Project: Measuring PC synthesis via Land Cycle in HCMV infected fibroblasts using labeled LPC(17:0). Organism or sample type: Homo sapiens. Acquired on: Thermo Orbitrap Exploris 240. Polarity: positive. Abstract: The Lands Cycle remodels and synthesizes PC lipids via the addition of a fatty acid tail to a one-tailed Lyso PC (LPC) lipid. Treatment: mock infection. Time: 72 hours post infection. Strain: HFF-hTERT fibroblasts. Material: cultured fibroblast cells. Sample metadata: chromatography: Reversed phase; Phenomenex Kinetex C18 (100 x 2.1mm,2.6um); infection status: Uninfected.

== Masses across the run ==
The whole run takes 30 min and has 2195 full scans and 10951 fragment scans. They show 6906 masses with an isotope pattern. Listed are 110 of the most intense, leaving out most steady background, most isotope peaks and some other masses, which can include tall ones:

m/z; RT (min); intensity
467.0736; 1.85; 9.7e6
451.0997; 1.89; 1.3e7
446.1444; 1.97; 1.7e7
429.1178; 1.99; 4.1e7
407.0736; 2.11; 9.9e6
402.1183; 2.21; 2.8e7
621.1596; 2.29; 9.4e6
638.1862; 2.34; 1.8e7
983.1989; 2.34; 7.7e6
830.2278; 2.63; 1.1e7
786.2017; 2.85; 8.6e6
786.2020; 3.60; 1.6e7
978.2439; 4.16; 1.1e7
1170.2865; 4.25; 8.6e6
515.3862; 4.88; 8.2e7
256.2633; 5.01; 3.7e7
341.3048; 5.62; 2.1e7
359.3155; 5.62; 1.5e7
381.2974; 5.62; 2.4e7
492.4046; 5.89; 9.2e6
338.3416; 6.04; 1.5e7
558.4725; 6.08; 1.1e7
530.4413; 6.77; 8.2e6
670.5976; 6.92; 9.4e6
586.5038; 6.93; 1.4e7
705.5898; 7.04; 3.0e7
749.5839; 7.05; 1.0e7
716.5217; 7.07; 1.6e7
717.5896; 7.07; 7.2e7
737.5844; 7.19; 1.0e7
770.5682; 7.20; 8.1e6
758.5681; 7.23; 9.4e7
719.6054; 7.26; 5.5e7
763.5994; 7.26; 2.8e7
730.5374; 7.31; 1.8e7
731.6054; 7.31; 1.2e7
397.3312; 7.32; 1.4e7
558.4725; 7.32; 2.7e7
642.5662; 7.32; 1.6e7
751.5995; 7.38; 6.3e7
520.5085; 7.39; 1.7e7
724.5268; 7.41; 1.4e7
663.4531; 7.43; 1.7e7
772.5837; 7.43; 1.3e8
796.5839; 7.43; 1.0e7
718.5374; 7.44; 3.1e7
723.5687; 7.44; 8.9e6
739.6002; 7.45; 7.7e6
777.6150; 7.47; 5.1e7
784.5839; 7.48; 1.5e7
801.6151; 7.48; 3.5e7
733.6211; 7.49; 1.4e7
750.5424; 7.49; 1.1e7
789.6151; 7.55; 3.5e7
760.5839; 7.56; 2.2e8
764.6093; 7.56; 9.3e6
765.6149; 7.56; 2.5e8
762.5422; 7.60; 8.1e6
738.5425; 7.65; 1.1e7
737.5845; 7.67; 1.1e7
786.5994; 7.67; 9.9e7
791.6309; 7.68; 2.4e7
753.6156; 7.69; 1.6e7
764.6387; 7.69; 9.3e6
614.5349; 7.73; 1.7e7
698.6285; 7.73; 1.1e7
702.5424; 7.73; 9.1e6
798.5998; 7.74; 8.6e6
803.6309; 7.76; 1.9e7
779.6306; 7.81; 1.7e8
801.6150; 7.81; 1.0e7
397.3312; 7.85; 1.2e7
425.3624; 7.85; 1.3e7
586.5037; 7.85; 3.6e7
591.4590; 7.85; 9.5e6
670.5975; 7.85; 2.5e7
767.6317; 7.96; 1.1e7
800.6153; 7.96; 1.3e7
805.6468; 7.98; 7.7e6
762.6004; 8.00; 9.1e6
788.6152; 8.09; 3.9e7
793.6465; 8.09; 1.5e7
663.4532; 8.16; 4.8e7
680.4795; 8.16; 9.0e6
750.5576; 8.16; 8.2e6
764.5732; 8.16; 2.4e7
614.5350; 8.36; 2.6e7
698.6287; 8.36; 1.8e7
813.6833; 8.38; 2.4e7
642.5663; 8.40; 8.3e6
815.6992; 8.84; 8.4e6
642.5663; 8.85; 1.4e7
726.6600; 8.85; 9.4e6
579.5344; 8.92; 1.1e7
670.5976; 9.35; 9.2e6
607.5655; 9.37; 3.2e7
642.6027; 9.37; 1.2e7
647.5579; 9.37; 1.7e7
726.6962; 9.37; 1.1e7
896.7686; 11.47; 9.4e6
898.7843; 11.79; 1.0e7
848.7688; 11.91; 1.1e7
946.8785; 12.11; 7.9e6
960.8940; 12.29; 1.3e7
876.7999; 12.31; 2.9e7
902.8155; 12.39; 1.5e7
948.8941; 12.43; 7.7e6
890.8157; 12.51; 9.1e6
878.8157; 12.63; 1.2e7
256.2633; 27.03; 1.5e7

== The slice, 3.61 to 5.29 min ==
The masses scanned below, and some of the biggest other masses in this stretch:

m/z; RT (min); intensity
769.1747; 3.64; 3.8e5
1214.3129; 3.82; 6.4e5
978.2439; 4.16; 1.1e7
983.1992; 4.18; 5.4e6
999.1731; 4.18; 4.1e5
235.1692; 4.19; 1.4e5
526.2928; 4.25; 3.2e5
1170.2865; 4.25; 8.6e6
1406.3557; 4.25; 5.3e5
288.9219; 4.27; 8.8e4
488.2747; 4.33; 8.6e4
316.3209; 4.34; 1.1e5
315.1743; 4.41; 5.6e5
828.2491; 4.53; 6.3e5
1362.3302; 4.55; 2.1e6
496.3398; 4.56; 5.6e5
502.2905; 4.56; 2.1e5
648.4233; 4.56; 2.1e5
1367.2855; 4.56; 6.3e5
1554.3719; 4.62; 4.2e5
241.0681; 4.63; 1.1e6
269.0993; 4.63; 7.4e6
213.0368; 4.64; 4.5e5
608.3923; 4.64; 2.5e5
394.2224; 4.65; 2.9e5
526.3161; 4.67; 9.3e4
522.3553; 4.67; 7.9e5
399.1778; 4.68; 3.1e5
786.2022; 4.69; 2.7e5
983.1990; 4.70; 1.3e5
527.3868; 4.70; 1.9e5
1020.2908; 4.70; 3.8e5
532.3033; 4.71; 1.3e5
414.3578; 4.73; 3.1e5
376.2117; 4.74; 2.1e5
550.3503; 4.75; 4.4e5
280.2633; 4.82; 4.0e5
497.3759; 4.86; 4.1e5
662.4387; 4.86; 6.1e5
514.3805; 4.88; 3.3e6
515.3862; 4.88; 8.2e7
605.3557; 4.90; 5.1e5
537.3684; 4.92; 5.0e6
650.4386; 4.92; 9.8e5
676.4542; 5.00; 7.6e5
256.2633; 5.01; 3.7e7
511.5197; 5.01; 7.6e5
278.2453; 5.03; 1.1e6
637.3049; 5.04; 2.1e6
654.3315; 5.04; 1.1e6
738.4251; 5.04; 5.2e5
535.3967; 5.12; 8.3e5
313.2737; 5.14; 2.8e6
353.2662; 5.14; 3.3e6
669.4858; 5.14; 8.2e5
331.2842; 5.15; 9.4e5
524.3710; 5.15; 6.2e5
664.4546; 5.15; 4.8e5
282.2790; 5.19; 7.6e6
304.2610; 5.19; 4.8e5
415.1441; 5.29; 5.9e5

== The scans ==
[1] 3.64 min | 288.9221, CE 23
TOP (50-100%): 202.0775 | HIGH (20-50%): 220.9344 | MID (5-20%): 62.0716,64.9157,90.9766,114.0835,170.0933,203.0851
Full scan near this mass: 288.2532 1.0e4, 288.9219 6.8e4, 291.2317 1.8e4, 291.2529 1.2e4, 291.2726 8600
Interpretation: Reads as inorganic or metal-containing ion. This scan alone may not settle the call.

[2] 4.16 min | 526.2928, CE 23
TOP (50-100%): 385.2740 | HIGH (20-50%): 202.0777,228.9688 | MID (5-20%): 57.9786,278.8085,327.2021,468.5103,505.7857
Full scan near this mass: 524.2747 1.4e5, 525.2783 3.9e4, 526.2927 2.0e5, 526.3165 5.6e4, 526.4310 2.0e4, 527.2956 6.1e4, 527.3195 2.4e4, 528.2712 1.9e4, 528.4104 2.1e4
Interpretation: Fragments are those of a lysophosphatidylethanolamine. Mass fits LPE 22:6, C27H44NO7P, as [M+H]+.
Peaks:
- 385.2740 = C25H37O3+

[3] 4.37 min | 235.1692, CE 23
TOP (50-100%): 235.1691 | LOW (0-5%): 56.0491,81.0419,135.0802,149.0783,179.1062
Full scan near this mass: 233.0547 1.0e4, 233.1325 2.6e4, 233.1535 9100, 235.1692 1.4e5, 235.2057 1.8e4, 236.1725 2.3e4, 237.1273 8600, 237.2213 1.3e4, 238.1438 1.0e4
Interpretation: Ion formula C15H23O2+; adduct and structure open.
Peaks:
- 135.0802 = C9H11O+
- 179.1062 = C11H15O2+ (C4H8 lost)
- 235.1691 = C15H23O2+ precursor
Possible structures for C15H22O2 [M+H]+ (probability):
- C=C1C(=C)C2(C(C)(C)C)CCC3(OCCO3)C12 (0.08)
- 2-ethyl-4,5,5-trimethyl-2-phenyl-1,3-dioxane, CCC1(c2ccccc2)OCC(C)(C)C(C)O1 (0.03)
- other (0.89)

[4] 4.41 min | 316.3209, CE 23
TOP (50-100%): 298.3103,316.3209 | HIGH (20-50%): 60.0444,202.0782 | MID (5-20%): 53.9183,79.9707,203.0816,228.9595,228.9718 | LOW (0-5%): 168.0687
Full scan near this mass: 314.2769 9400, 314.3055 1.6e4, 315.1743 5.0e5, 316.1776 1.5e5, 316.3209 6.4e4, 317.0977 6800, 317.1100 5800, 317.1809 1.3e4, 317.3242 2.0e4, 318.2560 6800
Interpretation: Ion formula C19H42NO2+; adduct and structure open. This scan alone may not settle the call. The spectrum may be mixed.
Peaks:
- 60.0444 = C2H6NO+
- 298.3103 = C19H40NO+ (H2O lost)
- 316.3209 = C19H42NO2+ precursor

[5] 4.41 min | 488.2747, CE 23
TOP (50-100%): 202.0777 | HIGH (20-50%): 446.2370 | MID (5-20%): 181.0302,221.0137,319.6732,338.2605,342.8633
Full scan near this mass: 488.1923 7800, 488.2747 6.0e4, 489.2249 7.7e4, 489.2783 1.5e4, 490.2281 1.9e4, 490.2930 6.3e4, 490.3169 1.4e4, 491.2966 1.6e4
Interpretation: Ion C22H44NNaO7P+, likely [M+Na]+ of C22H44NO7P; structure open. This scan alone may not settle the call.

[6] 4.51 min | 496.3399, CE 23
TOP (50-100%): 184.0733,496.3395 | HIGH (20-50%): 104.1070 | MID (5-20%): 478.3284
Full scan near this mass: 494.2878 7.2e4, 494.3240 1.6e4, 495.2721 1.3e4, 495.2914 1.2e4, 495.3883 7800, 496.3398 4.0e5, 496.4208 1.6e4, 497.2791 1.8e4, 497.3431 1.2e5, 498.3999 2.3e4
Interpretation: [M+H]+ of LPC 16:0, C24H50NO7P (rule-based lipid annotation).
Peaks:
- 104.1070 = C5H14NO+
- 184.0733 = C5H15NO4P+
- 478.3284 = C24H49NO6P+ (H2O lost)
- 496.3395 = C24H51NO7P+ precursor

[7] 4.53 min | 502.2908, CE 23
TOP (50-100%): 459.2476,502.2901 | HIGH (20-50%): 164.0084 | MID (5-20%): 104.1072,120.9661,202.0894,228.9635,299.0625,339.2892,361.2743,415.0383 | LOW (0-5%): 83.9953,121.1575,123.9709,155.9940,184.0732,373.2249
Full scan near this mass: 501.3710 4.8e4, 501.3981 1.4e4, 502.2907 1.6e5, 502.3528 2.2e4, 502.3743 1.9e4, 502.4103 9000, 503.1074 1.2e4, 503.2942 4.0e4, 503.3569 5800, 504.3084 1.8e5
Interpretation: Ion C23H46NNaO7P+, likely [M+Na]+ of C23H46NO7P; structure open. Likely class: Glycerophospholipids.
Peaks:
- 104.1072 = C5H14NO+
- 164.0084 = C2H8NNaO4P+
- 339.2892 = C21H39O3+
- 459.2476 = C21H41NaO7P+ (C2H5N lost)
- 502.2901 = C23H46NNaO7P+ precursor

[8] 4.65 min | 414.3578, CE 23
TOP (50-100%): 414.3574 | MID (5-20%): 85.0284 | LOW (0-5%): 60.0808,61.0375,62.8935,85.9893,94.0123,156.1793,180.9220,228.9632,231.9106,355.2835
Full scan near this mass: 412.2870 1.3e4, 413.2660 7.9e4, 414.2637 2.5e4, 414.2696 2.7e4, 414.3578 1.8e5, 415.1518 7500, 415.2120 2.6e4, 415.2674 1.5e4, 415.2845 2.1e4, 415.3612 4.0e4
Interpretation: Lipid: CAR 17:0 (C24H47NO4, [M+H]+).
Peaks:
- 60.0808 = C3H10N+
- 85.0284 = C4H5O2+
- 355.2835 = C21H39O4+ (C3H9N lost)
- 414.3574 = C24H48NO4+ precursor

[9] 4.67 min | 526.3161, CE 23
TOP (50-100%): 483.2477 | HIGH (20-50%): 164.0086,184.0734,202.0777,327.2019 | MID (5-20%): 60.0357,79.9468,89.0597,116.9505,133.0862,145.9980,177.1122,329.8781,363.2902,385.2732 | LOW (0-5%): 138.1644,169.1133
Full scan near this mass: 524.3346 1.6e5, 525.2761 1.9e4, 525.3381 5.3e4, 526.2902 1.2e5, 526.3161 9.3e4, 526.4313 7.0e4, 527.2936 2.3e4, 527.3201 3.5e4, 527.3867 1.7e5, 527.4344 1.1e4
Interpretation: No confident formula. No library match. The spectrum may be mixed.

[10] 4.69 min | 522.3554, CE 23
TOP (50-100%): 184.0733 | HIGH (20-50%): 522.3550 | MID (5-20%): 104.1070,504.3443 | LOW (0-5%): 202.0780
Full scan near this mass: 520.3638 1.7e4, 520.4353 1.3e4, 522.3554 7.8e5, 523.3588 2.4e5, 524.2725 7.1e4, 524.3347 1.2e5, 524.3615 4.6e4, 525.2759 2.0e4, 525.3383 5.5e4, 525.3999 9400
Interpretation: Ion formula C26H53NO7P+; adduct and structure open.
Peaks:
- 104.1070 = C5H14NO+
- 184.0733 = C5H15NO4P+
- 504.3443 = C26H51NO6P+ (H2O lost)
- 522.3550 = C26H53NO7P+ precursor

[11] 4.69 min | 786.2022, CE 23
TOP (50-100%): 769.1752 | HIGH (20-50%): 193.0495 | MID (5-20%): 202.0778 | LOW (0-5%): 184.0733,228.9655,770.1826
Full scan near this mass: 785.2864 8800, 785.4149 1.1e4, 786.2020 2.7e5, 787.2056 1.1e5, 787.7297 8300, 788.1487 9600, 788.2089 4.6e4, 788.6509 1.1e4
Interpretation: Tentatively O=C1OCCOC(=O)c2ccc(cc2)C(=O)OCCOC(=O)c2ccc(cc2)C(=O)OCCOC(=O)c2ccc(cc2)C(=O)OCCOC(=O)c2ccc1cc2 (C40H32O16, [M+NH4]+). This scan alone may not settle the call.
Peaks:
- 193.0495 = C10H9O4+
- 769.1752 = C40H33O16+ (NH3 lost)
Possible structures for C40H32O16 [M+NH4]+ (probability):
- O=C1OCCOC(=O)c2ccc(cc2)C(=O)OCCOC(=O)c2ccc(cc2)C(=O)OCCOC(=O)c2ccc(cc2)C(=O)OCCOC(=O)c2ccc1cc2 (0.67)
- other (0.33)

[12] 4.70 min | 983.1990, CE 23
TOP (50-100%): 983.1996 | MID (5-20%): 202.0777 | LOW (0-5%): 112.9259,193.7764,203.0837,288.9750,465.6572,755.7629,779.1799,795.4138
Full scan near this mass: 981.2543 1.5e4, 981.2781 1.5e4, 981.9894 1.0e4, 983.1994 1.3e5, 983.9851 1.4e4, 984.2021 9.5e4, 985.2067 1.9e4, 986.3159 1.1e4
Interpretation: Best ion formula, uncertain: C50H40NaO20+. Another ion of the same compound would help confirm this.

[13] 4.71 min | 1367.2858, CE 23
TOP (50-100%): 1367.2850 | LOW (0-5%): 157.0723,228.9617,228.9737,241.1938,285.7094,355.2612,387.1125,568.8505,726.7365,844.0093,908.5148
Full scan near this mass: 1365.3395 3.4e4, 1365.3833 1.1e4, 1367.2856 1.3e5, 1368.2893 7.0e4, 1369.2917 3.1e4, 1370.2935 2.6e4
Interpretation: Best ion formula, uncertain: C70H56NaO28+. Another ion of the same compound would help confirm this.

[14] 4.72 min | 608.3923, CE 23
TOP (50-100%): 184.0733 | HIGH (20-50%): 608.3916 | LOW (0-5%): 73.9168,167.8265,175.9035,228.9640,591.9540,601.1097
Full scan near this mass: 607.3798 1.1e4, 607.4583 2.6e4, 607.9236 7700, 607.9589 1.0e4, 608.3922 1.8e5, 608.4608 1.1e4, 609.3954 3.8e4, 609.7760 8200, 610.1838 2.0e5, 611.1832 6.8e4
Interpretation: Probably PC 22:1;O, C30H59NO9P, as [M]+.
Peaks:
- 184.0733 = C5H15NO4P+
- 608.3916 = C30H59NO9P+ precursor

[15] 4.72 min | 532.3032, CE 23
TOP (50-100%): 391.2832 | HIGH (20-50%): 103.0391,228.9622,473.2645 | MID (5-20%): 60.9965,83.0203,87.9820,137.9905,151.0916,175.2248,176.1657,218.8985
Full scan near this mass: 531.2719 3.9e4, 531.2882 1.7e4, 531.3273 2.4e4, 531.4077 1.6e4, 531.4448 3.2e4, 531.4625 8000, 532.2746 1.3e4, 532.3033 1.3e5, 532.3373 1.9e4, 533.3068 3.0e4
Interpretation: Best ion formula, uncertain: C26H47NO8P+. This scan alone may not settle the call.

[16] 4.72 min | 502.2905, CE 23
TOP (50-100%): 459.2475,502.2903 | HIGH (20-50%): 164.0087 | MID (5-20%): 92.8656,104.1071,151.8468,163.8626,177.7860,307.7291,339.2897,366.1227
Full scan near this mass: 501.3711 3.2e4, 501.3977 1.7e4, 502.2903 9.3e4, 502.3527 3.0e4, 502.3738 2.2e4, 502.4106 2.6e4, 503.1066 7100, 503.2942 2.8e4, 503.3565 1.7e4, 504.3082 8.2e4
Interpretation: Ion C23H46NNaO7P+, likely [M+Na]+ of C23H46NO7P; structure open. Likely class: Glycerophospholipids.
Peaks:
- 104.1071 = C5H14NO+
- 164.0087 = C2H8NNaO4P+
- 339.2897 = C21H39O3+
- 459.2475 = C21H41NaO7P+ (C2H5N lost)
- 502.2903 = C23H46NNaO7P+ precursor

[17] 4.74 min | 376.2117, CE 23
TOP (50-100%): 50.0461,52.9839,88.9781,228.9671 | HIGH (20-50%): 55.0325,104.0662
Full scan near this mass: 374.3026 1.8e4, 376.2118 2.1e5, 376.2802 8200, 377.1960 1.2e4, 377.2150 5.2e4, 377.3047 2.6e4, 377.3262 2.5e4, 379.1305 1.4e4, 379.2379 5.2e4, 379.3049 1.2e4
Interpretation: Best ion formula, uncertain: C21H30NO5+. This scan alone may not settle the call. Much of the strong signal is not assigned to this ion.

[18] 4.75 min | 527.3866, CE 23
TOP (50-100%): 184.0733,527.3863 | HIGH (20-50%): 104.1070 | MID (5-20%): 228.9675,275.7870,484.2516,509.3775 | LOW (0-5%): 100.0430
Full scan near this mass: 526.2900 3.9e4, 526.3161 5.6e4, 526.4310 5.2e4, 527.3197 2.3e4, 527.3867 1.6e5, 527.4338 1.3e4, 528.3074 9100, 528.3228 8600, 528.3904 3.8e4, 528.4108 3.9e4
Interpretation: Mass differences fit H2O to 509.3775. Ranked ion formulas (unconfirmed): C29H55N2O4S+ 0.36. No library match.

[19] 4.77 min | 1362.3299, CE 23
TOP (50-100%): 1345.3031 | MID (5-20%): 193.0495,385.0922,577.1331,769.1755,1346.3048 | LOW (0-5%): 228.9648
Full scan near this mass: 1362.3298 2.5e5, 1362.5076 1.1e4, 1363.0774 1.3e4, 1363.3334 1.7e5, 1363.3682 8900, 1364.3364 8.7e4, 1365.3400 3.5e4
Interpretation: [M+NH4]+ of C70H56O28; a weak lead is O=C1OCCOC(=O)c2ccc(cc2)C(=O)OCCOC(=O)c2ccc(cc2)C(=O)OCCOC(=O)c2ccc(cc2)C(=O)OCCOC(=O)c2ccc(cc2)C(=O)OCCOC(=O)c2ccc(cc2)C(=O)OCCOC(=O)c2ccc(cc2)C(=O)OCCOC(=O)c2ccc1cc2 or something close to it.
Peaks:
- 193.0495 = C10H9O4+
- 385.0922 = C20H17O8+
- 1345.3031 = C70H57O28+ (NH3 lost)
Possible structures for C70H56O28 [M+NH4]+ (probability):
- O=C1OCCOC(=O)c2ccc(cc2)C(=O)OCCOC(=O)c2ccc(cc2)C(=O)OCCOC(=O)c2ccc(cc2)C(=O)OCCOC(=O)c2ccc(cc2)C(=O)OCCOC(=O)c2ccc(cc2)C(=O)OCCOC(=O)c2ccc(cc2)C(=O)OCCOC(=O)c2ccc1cc2 (0.18)
- other (0.82)

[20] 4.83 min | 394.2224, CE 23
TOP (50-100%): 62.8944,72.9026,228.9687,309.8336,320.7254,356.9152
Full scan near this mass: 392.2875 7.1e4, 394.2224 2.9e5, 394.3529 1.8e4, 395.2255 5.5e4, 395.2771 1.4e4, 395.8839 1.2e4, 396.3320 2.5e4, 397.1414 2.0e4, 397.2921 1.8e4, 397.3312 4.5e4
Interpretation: Best ion formula, uncertain: C21H32NO6+. This scan alone may not settle the call. Much of the strong signal is not assigned to this ion.

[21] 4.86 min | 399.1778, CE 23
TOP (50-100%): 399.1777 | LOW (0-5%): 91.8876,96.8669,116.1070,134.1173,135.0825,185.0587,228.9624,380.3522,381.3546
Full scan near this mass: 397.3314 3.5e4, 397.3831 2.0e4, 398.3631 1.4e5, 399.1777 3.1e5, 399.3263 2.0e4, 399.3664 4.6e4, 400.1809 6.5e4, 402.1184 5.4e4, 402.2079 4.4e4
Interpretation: Best ion formula, uncertain: C21H28NaO6+. Another ion of the same compound would help confirm this.

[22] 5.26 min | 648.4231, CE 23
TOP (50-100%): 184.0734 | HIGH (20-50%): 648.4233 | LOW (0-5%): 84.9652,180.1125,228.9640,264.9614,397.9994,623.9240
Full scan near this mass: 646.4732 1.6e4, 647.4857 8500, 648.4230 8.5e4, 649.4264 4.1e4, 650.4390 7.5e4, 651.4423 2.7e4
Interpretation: Best ion formula, uncertain: C33H63NO9P+.
Peaks:
- 184.0734 = C5H15NO4P+
- 648.4233 = C33H63NO9P+ precursor

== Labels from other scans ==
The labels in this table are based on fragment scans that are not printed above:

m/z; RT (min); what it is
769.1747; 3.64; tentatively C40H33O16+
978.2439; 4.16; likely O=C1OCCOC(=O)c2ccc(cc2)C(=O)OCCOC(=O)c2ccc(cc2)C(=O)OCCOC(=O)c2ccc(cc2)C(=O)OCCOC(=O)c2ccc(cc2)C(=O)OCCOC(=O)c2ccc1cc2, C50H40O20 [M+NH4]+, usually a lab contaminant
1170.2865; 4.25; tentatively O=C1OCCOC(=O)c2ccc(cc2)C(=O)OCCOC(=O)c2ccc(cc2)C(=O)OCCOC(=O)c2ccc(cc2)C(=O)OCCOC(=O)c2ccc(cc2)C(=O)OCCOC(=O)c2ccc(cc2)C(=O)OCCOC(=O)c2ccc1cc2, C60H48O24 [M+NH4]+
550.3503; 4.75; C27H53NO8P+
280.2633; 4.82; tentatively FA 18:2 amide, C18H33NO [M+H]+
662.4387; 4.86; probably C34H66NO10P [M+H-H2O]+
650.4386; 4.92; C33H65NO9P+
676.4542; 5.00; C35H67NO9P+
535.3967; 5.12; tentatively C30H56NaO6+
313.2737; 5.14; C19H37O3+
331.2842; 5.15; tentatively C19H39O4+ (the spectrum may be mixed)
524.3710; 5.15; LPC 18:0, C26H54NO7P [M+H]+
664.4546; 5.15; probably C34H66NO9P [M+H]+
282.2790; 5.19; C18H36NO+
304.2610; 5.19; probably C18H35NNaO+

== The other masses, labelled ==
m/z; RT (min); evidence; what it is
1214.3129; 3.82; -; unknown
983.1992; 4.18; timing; probably [M+Na]+ of the molecule that gives 978.2439 (C50H40O20), usually a lab contaminant
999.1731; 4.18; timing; probably [M+K]+ of the molecule that gives 978.2439 (C50H40O20), usually a lab contaminant
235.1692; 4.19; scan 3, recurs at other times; C15H23O2+ (perhaps background, or a peak's tail)
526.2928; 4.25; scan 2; LPE 22:6, C27H44NO7P [M+H]+
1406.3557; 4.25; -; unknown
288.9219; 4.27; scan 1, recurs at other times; probably an inorganic or metal-containing ion (perhaps background, or a peak's tail)
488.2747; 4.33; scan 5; probably C22H44NO7P [M+Na]+
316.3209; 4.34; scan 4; probably C19H42NO2+ (the spectrum may be mixed)
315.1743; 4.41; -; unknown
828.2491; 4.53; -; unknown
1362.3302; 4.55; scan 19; tentatively O=C1OCCOC(=O)c2ccc(cc2)C(=O)OCCOC(=O)c2ccc(cc2)C(=O)OCCOC(=O)c2ccc(cc2)C(=O)OCCOC(=O)c2ccc(cc2)C(=O)OCCOC(=O)c2ccc(cc2)C(=O)OCCOC(=O)c2ccc(cc2)C(=O)OCCOC(=O)c2ccc1cc2 or an isomer, C70H56O28 [M+NH4]+
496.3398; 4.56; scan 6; LPC 16:0, C24H50NO7P [M+H]+
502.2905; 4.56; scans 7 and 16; probably C23H46NO7P [M+Na]+
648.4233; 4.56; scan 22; tentatively C33H63NO9P+
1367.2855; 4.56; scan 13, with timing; probably [M+Na]+ of the molecule that gives 1362.3302 (C70H56O28)
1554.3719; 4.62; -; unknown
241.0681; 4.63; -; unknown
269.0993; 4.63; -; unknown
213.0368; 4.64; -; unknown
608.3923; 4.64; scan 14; likely PC 22:1;O, C30H59NO9P [M]+
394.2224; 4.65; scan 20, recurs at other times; tentatively C21H32NO6+ (the spectrum may be mixed) (perhaps background, or a peak's tail)
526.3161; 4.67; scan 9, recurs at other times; unknown (perhaps background, or a peak's tail)
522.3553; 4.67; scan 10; C26H53NO7P+
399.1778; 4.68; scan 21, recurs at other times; tentatively C21H28NaO6+ (perhaps background, or a peak's tail)
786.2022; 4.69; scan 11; tentatively O=C1OCCOC(=O)c2ccc(cc2)C(=O)OCCOC(=O)c2ccc(cc2)C(=O)OCCOC(=O)c2ccc(cc2)C(=O)OCCOC(=O)c2ccc1cc2, C40H32O16 [M+NH4]+, usually a lab contaminant
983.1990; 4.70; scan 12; tentatively C50H40NaO20+
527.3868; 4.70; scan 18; unknown
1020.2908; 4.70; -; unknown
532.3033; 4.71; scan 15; tentatively C26H47NO8P+
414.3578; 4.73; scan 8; CAR 17:0, C24H47NO4 [M+H]+
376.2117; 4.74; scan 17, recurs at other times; tentatively C21H30NO5+ (the spectrum may be mixed) (perhaps background, or a peak's tail)
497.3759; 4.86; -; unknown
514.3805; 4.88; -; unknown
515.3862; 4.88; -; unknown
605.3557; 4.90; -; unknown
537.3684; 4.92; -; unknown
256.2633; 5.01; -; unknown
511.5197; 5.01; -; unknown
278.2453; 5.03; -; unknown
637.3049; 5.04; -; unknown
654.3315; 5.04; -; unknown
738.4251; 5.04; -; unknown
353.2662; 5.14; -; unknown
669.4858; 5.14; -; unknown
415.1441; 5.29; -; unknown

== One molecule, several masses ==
- At 4.16 min, 3 masses probably come from one molecule, likely O=C1OCCOC(=O)c2ccc(cc2)C(=O)OCCOC(=O)c2ccc(cc2)C(=O)OCCOC(=O)c2ccc(cc2)C(=O)OCCOC(=O)c2ccc(cc2)C(=O)OCCOC(=O)c2ccc1cc2 (C50H40O20), usually a lab contaminant: 978.2439 [M+NH4]+, 983.1992 [M+Na]+ and 999.1731 [M+K]+.
- At 4.55 min, 2 masses probably come from one molecule, tentatively O=C1OCCOC(=O)c2ccc(cc2)C(=O)OCCOC(=O)c2ccc(cc2)C(=O)OCCOC(=O)c2ccc(cc2)C(=O)OCCOC(=O)c2ccc(cc2)C(=O)OCCOC(=O)c2ccc(cc2)C(=O)OCCOC(=O)c2ccc(cc2)C(=O)OCCOC(=O)c2ccc1cc2 or an isomer (C70H56O28): 1362.3302 [M+NH4]+ and 1367.2855 [M+Na]+.